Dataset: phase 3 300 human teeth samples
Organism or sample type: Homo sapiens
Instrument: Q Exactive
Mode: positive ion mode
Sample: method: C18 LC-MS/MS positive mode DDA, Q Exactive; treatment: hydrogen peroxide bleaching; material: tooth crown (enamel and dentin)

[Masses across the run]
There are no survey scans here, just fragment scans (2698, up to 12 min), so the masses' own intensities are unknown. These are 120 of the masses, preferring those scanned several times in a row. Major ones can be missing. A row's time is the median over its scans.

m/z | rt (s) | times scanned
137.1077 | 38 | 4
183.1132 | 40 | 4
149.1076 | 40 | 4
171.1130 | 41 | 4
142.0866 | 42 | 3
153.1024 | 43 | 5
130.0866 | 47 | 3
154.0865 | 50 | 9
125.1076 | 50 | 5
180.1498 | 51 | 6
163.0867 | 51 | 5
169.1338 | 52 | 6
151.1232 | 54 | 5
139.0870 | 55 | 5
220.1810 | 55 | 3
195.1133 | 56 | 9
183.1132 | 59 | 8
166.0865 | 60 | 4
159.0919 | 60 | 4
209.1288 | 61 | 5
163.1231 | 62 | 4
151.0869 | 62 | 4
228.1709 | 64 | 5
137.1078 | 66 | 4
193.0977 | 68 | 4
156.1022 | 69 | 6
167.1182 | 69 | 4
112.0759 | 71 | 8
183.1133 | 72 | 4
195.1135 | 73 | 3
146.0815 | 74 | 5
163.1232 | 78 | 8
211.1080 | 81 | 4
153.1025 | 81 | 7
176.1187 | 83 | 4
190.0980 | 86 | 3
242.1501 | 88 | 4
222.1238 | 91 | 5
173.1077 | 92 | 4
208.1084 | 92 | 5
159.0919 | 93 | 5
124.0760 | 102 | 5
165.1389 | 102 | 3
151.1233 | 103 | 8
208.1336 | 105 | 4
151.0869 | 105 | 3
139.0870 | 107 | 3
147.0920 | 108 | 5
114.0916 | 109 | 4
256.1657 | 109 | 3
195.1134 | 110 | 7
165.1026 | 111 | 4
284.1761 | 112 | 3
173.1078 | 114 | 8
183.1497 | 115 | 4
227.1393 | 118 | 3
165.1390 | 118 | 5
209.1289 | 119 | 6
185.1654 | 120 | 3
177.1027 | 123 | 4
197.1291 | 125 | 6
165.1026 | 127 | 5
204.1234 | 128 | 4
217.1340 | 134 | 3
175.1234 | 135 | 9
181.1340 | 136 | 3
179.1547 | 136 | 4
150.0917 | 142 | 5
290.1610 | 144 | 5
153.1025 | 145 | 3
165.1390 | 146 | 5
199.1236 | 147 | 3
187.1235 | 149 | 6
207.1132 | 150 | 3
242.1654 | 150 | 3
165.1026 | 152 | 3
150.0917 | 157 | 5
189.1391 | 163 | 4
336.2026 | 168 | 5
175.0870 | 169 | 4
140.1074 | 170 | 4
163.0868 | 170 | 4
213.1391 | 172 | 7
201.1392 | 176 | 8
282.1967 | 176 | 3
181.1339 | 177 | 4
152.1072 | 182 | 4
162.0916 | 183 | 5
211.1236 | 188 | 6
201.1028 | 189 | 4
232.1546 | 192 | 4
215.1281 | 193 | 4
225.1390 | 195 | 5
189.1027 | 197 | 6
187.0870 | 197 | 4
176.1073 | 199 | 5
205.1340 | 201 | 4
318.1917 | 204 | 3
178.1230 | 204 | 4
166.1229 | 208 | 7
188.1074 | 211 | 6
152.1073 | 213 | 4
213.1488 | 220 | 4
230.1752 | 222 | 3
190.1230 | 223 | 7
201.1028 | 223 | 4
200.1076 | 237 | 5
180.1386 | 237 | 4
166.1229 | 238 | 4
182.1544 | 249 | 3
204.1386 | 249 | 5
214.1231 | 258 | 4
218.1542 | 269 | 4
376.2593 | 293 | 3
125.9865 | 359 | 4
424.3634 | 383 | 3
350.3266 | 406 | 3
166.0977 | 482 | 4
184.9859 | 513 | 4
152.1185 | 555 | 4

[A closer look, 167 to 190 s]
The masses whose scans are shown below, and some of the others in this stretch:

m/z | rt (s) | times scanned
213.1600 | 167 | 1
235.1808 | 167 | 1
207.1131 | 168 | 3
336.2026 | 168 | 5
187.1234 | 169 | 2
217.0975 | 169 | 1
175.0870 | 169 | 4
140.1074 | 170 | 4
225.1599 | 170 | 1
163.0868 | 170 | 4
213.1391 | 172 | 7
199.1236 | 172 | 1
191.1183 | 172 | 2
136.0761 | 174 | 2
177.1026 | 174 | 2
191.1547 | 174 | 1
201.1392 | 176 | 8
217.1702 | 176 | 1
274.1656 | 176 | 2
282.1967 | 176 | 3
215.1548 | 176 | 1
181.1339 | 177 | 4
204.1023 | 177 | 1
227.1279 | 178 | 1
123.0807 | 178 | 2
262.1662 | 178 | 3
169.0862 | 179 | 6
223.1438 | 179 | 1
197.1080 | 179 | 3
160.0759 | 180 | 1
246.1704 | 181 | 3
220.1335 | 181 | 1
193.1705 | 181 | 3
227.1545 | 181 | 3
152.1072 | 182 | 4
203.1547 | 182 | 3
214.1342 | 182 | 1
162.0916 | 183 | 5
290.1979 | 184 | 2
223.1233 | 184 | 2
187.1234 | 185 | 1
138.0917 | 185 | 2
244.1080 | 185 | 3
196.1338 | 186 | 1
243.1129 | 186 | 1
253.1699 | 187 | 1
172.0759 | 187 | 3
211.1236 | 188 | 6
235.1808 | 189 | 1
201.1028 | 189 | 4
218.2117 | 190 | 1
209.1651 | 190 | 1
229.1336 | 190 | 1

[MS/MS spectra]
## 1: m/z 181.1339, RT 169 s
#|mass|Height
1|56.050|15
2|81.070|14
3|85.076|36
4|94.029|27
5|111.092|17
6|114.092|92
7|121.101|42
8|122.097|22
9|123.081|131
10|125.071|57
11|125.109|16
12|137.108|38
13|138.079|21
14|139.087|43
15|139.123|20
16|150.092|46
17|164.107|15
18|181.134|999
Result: The ion is C10H17N2O+. Confidence 0.99.
Peak formulas, by exact mass:
  m/z 56.050 C3H6N+ loss of C7H11NO
  m/z 81.070 C6H9+ loss of C4H8N2O
  m/z 85.076 C4H9N2+ loss of C6H8O
  m/z 94.029 C5H4NO+ loss of C5H13N
  m/z 111.092 C6H11N2+ loss of C4H6O
  m/z 114.092 C6H12NO+ loss of C4H5N
  m/z 121.101 C9H13+ loss of CH4N2O
  m/z 122.097 C8H12N+ loss of C2H5NO
  m/z 123.081 C8H11O+ loss of C2H6N2
  m/z 125.071 C6H9N2O+ loss of C4H8
  m/z 125.109 C7H13N2+ loss of C3H4O
  m/z 137.108 C8H13N2+ loss of C2H4O
  m/z 138.079 C7H10N2O+•
  m/z 139.087 C7H11N2O+ loss of C3H6
  m/z 139.123 C8H15N2+ loss of C2H2O
  m/z 150.092 C9H12NO+ loss of CH5N
  m/z 164.107 C10H14NO+ loss of NH3
  m/z 181.134 precursor

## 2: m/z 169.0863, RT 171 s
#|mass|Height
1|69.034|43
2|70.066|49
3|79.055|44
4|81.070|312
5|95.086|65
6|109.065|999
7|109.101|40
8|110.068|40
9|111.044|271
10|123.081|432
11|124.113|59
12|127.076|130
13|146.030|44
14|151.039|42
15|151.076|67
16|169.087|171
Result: The ion is C9H13O3+. Confidence 1.00.
Peak formulas, by exact mass:
  m/z 69.034 C4H5O+ loss of C5H8O2
  m/z 79.055 C6H7+ loss of C3H6O3
  m/z 81.070 C6H9+ loss of C3H4O3
  m/z 95.086 C7H11+ loss of C2H2O3
  m/z 109.065 C7H9O+ loss of C2H4O2
  m/z 111.044 C6H7O2+ loss of C3H6O
  m/z 123.081 C8H11O+ loss of CH2O2
  m/z 127.076 C7H11O2+ loss of C2H2O
  m/z 151.076 C9H11O2+ loss of H2O
  m/z 169.087 precursor

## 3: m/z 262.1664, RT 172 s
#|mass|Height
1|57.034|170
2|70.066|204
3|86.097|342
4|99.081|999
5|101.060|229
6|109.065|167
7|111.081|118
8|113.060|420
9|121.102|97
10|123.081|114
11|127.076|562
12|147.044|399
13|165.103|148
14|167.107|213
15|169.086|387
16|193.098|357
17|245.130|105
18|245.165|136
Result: The ion is C12H24NO5+. Confidence 0.99.
Peak formulas, by exact mass:
  m/z 57.034 C3H5O+
  m/z 99.081 C6H11O+ loss of C6H13NO4
  m/z 101.060 C5H9O2+ loss of C7H15NO3
  m/z 109.065 C7H9O+
  m/z 111.081 C7H11O+ loss of C5H13NO4
  m/z 113.060 C6H9O2+ loss of C6H15NO3
  m/z 121.102 C9H13+
  m/z 123.081 C8H11O+
  m/z 127.076 C7H11O2+ loss of C5H13NO3
  m/z 167.107 C10H15O2+
  m/z 169.086 C9H13O3+

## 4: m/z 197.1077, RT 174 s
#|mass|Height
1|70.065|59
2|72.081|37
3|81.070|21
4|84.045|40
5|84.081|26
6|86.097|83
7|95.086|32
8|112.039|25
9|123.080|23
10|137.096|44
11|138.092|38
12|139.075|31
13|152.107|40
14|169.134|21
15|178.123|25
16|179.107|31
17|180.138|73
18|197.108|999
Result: Best ion formula, uncertain: C13H13N2+. Another ion of the same compound would help confirm this.

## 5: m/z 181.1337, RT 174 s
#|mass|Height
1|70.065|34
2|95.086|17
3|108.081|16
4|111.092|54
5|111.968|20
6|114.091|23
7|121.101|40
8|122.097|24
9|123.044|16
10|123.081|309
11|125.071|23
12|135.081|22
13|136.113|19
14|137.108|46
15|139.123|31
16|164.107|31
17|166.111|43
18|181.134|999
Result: The ion is C10H17N2O+. Confidence 0.98.
Peak formulas, by exact mass:
  m/z 70.065 C4H8N+ loss of C6H9NO
  m/z 95.086 C7H11+ loss of C3H6N2O
  m/z 108.081 C7H10N+ loss of C3H7NO
  m/z 111.092 C6H11N2+ loss of C4H6O
  m/z 114.091 C6H12NO+ loss of C4H5N
  m/z 121.101 C9H13+ loss of CH4N2O
  m/z 122.097 C8H12N+ loss of C2H5NO
  m/z 123.081 C8H11O+ loss of C2H6N2
  m/z 125.071 C6H9N2O+ loss of C4H8
  m/z 135.081 C9H11O+ loss of CH6N2
  m/z 136.113 C9H14N+ loss of CH3NO
  m/z 137.108 C8H13N2+ loss of C2H4O
  m/z 139.123 C8H15N2+ loss of C2H2O
  m/z 164.107 C10H14NO+ loss of NH3
  m/z 166.111 C9H14N2O+•
  m/z 181.134 precursor

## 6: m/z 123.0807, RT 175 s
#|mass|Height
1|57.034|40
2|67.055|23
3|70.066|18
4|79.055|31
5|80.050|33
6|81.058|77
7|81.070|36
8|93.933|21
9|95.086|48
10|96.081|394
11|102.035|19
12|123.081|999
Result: Likely formula C8H10O ([M+H]+, ion C8H11O+).

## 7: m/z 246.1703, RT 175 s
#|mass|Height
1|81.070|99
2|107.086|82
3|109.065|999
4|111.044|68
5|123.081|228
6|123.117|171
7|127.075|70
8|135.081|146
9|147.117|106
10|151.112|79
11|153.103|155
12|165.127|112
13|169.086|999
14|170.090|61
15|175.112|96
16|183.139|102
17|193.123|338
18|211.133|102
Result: Likely formula C12H20O4 ([M+NH4]+, ion C12H24NO4+). Confidence 0.96.
Peak formulas, by exact mass:
  m/z 81.070 C6H9+ loss of C6H15NO4
  m/z 107.086 C8H11+
  m/z 109.065 C7H9O+
  m/z 111.044 C6H7O2+
  m/z 123.081 C8H11O+
  m/z 123.117 C9H15+ loss of C3H9NO4
  m/z 127.075 C7H11O2+ loss of C5H13NO2
  m/z 135.081 C9H11O+
  m/z 147.117 C11H15+
  m/z 151.112 C10H15O+
  m/z 165.127 C11H17O+
  m/z 169.086 C9H13O3+
  m/z 175.112 C12H15O+
  m/z 183.139 C11H19O2+ loss of CH5NO2
  m/z 193.123 C12H17O2+ loss of 2 H2O + NH3
  m/z 211.133 C12H19O3+ loss of H2O + NH3

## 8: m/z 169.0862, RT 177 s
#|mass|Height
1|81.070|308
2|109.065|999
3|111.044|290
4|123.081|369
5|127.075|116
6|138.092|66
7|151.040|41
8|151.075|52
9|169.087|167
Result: The ion is C9H13O3+. Confidence 1.00.
Peak formulas, by exact mass:
  m/z 81.070 C6H9+ loss of C3H4O3
  m/z 109.065 C7H9O+ loss of C2H4O2
  m/z 111.044 C6H7O2+ loss of C3H6O
  m/z 123.081 C8H11O+ loss of CH2O2
  m/z 127.075 C7H11O2+ loss of C2H2O
  m/z 151.075 C9H11O2+ loss of H2O
  m/z 169.087 precursor

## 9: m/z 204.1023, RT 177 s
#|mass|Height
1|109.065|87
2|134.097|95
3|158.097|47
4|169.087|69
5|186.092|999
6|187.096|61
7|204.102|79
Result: The ion is C12H14NO2+. Confidence 0.99.
Peak formulas, by exact mass:
  m/z 109.065 C7H9O+ loss of C5H5NO
  m/z 134.097 C9H12N+ loss of C3H2O2
  m/z 158.097 C11H12N+ loss of CH2O2
  m/z 186.092 C12H12NO+ loss of H2O
  m/z 204.102 precursor

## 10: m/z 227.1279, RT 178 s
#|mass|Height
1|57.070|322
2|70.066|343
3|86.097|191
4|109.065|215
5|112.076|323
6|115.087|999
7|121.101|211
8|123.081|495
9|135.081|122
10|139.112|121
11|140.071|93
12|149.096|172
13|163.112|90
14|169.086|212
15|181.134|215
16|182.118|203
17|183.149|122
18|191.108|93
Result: Small ions: 163.112 C11H15O+, 149.096 C10H13O+, 139.112 C9H15O+, 135.081 C9H11O+, 123.081 C8H11O+, 121.101 C9H13+, 109.065 C7H9O+, 86.097 C5H12N+, 70.066 C4H8N+, 57.070 C4H9+. Possible markers: 86.097 (leucine or isoleucine immonium), 70.066 (proline immonium). Formula: undetermined. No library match.

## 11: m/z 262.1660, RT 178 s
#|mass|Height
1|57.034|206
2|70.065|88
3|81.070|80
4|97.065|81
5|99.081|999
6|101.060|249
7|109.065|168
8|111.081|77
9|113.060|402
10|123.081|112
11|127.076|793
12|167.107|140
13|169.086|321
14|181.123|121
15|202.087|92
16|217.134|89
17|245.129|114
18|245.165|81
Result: Likely formula C12H20O5 ([M+NH4]+, ion C12H24NO5+). Confidence 0.96.
Peak formulas, by exact mass:
  m/z 57.034 C3H5O+
  m/z 81.070 C6H9+ loss of C6H15NO5
  m/z 97.065 C6H9O+ loss of C6H15NO4
  m/z 99.081 C6H11O+ loss of C6H13NO4
  m/z 101.060 C5H9O2+ loss of C7H15NO3
  m/z 109.065 C7H9O+
  m/z 111.081 C7H11O+ loss of C5H13NO4
  m/z 113.060 C6H9O2+ loss of C6H15NO3
  m/z 123.081 C8H11O+
  m/z 127.076 C7H11O2+ loss of C5H13NO3
  m/z 167.107 C10H15O2+
  m/z 169.086 C9H13O3+
  m/z 181.123 C11H17O2+

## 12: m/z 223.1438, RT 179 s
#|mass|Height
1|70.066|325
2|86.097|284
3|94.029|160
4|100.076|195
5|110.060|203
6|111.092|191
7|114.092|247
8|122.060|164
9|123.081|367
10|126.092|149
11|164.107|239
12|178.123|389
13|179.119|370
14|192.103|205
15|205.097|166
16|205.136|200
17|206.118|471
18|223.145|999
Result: The ion is C12H19N2O2+. Confidence 0.99.
Peak formulas, by exact mass:
  m/z 70.066 C4H8N+ loss of C8H11NO2
  m/z 86.097 C5H12N+ loss of C7H7NO2
  m/z 94.029 C5H4NO+ loss of C7H15NO
  m/z 100.076 C5H10NO+ loss of C7H9NO
  m/z 110.060 C6H8NO+ loss of C6H11NO
  m/z 111.092 C6H11N2+ loss of C6H8O2
  m/z 114.092 C6H12NO+ loss of C6H7NO
  m/z 122.060 C7H8NO+ loss of C5H11NO
  m/z 123.081 C8H11O+ loss of C4H8N2O
  m/z 126.092 C7H12NO+ loss of C5H7NO
  m/z 164.107 C10H14NO+ loss of C2H5NO
  m/z 178.123 C11H16NO+ loss of CH3NO
  m/z 179.119 C10H15N2O+ loss of C2H4O
  m/z 192.103 C11H14NO2+ loss of CH5N
  m/z 206.118 C12H16NO2+ loss of NH3
  m/z 223.145 precursor

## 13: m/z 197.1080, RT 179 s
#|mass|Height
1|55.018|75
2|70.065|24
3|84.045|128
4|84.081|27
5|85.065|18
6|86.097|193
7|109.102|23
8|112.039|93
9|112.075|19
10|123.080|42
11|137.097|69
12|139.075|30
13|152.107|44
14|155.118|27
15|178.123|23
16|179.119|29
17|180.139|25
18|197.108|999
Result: Best ion formula, uncertain: C13H13N2+. Another ion of the same compound would help confirm this.

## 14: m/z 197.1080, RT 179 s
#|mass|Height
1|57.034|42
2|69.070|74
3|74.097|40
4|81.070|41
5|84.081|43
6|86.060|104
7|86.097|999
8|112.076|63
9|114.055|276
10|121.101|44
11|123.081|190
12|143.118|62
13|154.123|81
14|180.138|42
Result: Best ion formula, uncertain: C13H13N2+. Another ion of the same compound would help confirm this.

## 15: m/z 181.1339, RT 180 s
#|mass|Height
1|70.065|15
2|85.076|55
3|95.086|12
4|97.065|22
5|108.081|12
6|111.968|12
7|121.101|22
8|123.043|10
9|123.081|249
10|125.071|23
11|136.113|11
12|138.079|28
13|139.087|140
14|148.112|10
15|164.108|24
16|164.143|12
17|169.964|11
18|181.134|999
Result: The ion is C10H17N2O+. Confidence 1.00.
Peak formulas, by exact mass:
  m/z 70.065 C4H8N+ loss of C6H9NO
  m/z 85.076 C4H9N2+ loss of C6H8O
  m/z 95.086 C7H11+ loss of C3H6N2O
  m/z 97.065 C6H9O+ loss of C4H8N2
  m/z 108.081 C7H10N+ loss of C3H7NO
  m/z 121.101 C9H13+ loss of CH4N2O
  m/z 123.081 C8H11O+ loss of C2H6N2
  m/z 125.071 C6H9N2O+ loss of C4H8
  m/z 136.113 C9H14N+ loss of CH3NO
  m/z 138.079 C7H10N2O+•
  m/z 139.087 C7H11N2O+ loss of C3H6
  m/z 164.108 C10H14NO+ loss of NH3
  m/z 181.134 precursor

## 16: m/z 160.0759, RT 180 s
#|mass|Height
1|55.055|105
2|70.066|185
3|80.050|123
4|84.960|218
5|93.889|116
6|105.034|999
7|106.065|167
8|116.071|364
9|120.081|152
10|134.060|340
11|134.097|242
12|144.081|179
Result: Best ion formula, uncertain: C10H10NO+. Confidence 0.80.
Peak formulas, by exact mass:
  m/z 55.055 C4H7+ loss of C6H3NO
  m/z 80.050 C5H6N+ loss of C5H4O
  m/z 105.034 C7H5O+ loss of C3H5N
  m/z 106.065 C7H8N+ loss of C3H2O
  m/z 134.060 C8H8NO+ loss of C2H2

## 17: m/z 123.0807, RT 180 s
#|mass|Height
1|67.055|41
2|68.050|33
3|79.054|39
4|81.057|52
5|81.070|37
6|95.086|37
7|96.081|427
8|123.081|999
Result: Likely formula C8H10O ([M+H]+, ion C8H11O+).

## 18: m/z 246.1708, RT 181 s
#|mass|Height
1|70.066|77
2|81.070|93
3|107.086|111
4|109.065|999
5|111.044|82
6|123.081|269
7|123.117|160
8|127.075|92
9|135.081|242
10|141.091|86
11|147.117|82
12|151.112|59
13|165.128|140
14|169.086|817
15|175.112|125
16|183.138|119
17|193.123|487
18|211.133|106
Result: Likely formula C12H20O4 ([M+NH4]+, ion C12H24NO4+). Confidence 0.98.
Peak formulas, by exact mass:
  m/z 81.070 C6H9+ loss of C6H15NO4
  m/z 107.086 C8H11+
  m/z 109.065 C7H9O+
  m/z 111.044 C6H7O2+
  m/z 123.081 C8H11O+
  m/z 123.117 C9H15+ loss of C3H9NO4
  m/z 127.075 C7H11O2+ loss of C5H13NO2
  m/z 135.081 C9H11O+
  m/z 141.091 C8H13O2+ loss of C4H11NO2
  m/z 147.117 C11H15+
  m/z 151.112 C10H15O+
  m/z 165.128 C11H17O+
  m/z 169.086 C9H13O3+
  m/z 175.112 C12H15O+
  m/z 183.138 C11H19O2+ loss of CH5NO2
  m/z 193.123 C12H17O2+ loss of 2 H2O + NH3
  m/z 211.133 C12H19O3+ loss of H2O + NH3

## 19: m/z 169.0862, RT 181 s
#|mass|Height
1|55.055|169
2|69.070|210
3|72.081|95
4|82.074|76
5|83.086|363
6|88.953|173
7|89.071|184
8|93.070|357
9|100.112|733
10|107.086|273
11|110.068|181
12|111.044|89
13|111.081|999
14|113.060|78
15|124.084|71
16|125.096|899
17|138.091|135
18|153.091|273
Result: The ion is C9H13O3+. Confidence 1.00.
Peak formulas, by exact mass:
  m/z 55.055 C4H7+ loss of C5H6O3
  m/z 69.070 C5H9+ loss of C4H4O3
  m/z 83.086 C6H11+ loss of C3H2O3
  m/z 93.070 C7H9+ loss of C2H4O3
  m/z 107.086 C8H11+ loss of CH2O3
  m/z 111.044 C6H7O2+ loss of C3H6O
  m/z 111.081 C7H11O+ loss of C2H2O2
  m/z 113.060 C6H9O2+ loss of C3H4O
  m/z 125.096 C8H13O+ loss of CO2

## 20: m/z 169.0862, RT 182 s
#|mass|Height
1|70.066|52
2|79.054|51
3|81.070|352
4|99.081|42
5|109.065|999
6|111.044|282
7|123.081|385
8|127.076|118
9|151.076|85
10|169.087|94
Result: The ion is C9H13O3+. Confidence 1.00.
Peak formulas, by exact mass:
  m/z 79.054 C6H7+ loss of C3H6O3
  m/z 81.070 C6H9+ loss of C3H4O3
  m/z 99.081 C6H11O+ loss of C3H2O2
  m/z 109.065 C7H9O+ loss of C2H4O2
  m/z 111.044 C6H7O2+ loss of C3H6O
  m/z 123.081 C8H11O+ loss of CH2O2
  m/z 127.076 C7H11O2+ loss of C2H2O
  m/z 151.076 C9H11O2+ loss of H2O
  m/z 169.087 precursor

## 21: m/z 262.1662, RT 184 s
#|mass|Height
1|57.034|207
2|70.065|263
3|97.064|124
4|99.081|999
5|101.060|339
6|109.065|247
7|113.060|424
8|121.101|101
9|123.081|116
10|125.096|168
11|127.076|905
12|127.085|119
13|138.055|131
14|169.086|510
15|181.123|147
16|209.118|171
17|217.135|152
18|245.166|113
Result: The ion is C12H24NO5+. Confidence 0.99.
Peak formulas, by exact mass:
  m/z 57.034 C3H5O+
  m/z 97.064 C6H9O+ loss of C6H15NO4
  m/z 99.081 C6H11O+ loss of C6H13NO4
  m/z 101.060 C5H9O2+ loss of C7H15NO3
  m/z 109.065 C7H9O+
  m/z 113.060 C6H9O2+ loss of C6H15NO3
  m/z 121.101 C9H13+
  m/z 123.081 C8H11O+
  m/z 125.096 C8H13O+ loss of C4H11NO4
  m/z 127.076 C7H11O2+ loss of C5H13NO3
  m/z 169.086 C9H13O3+
  m/z 181.123 C11H17O2+
  m/z 209.118 C12H17O3+ loss of 2 H2O + NH3

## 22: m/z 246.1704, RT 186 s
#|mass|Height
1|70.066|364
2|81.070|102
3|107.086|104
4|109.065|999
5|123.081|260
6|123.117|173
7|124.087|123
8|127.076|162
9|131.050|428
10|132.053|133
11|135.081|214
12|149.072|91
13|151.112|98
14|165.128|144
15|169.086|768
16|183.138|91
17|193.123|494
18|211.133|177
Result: The ion is C12H24NO4+. Confidence 1.00.
Peak formulas, by exact mass:
  m/z 81.070 C6H9+ loss of C6H15NO4
  m/z 107.086 C8H11+
  m/z 109.065 C7H9O+
  m/z 123.081 C8H11O+
  m/z 123.117 C9H15+ loss of C3H9NO4
  m/z 127.076 C7H11O2+ loss of C5H13NO2
  m/z 131.050 C9H7O+
  m/z 135.081 C9H11O+
  m/z 151.112 C10H15O+
  m/z 165.128 C11H17O+
  m/z 169.086 C9H13O3+
  m/z 183.138 C11H19O2+ loss of CH5NO2
  m/z 193.123 C12H17O2+ loss of 2 H2O + NH3
  m/z 211.133 C12H19O3+ loss of H2O + NH3

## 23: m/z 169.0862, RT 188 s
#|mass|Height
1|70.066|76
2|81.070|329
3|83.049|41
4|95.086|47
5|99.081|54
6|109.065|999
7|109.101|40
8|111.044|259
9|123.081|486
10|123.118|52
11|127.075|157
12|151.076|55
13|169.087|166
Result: The ion is C9H13O3+. Confidence 1.00.
Peak formulas, by exact mass:
  m/z 81.070 C6H9+ loss of C3H4O3
  m/z 83.049 C5H7O+ loss of C4H6O2
  m/z 95.086 C7H11+ loss of C2H2O3
  m/z 99.081 C6H11O+ loss of C3H2O2
  m/z 109.065 C7H9O+ loss of C2H4O2
  m/z 111.044 C6H7O2+ loss of C3H6O
  m/z 123.081 C8H11O+ loss of CH2O2
  m/z 127.075 C7H11O2+ loss of C2H2O
  m/z 151.076 C9H11O2+ loss of H2O
  m/z 169.087 precursor

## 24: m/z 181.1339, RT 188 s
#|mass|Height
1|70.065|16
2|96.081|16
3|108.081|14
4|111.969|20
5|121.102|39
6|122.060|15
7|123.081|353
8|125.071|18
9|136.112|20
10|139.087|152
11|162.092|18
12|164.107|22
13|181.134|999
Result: The ion is C10H17N2O+. Confidence 1.00.
Peak formulas, by exact mass:
  m/z 70.065 C4H8N+ loss of C6H9NO
  m/z 96.081 C6H10N+ loss of C4H7NO
  m/z 108.081 C7H10N+ loss of C3H7NO
  m/z 121.102 C9H13+ loss of CH4N2O
  m/z 122.060 C7H8NO+ loss of C3H9N
  m/z 123.081 C8H11O+ loss of C2H6N2
  m/z 125.071 C6H9N2O+ loss of C4H8
  m/z 136.112 C9H14N+ loss of CH3NO
  m/z 139.087 C7H11N2O+ loss of C3H6
  m/z 164.107 C10H14NO+ loss of NH3
  m/z 181.134 precursor

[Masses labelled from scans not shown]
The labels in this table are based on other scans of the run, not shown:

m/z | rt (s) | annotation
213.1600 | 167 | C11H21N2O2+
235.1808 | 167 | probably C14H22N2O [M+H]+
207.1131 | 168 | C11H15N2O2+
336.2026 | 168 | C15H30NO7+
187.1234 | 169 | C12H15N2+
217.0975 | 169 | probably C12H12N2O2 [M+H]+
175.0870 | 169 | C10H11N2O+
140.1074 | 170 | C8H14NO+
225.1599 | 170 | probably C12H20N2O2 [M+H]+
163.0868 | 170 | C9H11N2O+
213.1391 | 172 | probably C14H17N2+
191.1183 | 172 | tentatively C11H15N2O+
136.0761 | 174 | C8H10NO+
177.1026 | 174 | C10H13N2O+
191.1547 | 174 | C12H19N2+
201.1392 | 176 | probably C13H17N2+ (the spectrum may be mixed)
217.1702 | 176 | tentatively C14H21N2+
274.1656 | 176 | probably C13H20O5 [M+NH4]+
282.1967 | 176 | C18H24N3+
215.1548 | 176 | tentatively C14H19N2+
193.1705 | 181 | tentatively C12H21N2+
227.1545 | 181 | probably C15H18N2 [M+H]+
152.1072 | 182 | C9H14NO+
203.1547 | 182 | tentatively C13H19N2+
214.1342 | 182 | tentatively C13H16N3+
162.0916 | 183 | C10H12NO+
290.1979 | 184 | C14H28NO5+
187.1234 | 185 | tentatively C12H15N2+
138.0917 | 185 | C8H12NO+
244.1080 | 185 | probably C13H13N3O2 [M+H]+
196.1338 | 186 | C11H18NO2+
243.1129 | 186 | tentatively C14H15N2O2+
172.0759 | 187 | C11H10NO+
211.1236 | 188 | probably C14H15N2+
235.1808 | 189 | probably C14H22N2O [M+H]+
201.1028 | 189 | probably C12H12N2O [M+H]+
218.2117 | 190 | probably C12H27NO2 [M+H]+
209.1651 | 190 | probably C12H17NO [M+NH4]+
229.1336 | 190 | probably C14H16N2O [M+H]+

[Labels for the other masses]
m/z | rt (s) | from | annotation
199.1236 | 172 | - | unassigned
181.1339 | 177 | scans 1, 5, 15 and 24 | C10H17N2O+
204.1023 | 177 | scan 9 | C12H14NO2+
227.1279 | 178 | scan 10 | unassigned
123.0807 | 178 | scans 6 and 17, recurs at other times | probably C8H10O [M+H]+ (perhaps background, or a peak's tail)
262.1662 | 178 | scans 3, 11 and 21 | probably C12H20O5 [M+NH4]+
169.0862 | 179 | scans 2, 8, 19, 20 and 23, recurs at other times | C9H13O3+ (perhaps background, or a peak's tail)
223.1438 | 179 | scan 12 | C12H19N2O2+
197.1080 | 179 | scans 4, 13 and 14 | tentatively C13H13N2+
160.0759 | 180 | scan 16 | tentatively C10H10NO+
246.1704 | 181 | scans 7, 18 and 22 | probably C12H20O4 [M+NH4]+
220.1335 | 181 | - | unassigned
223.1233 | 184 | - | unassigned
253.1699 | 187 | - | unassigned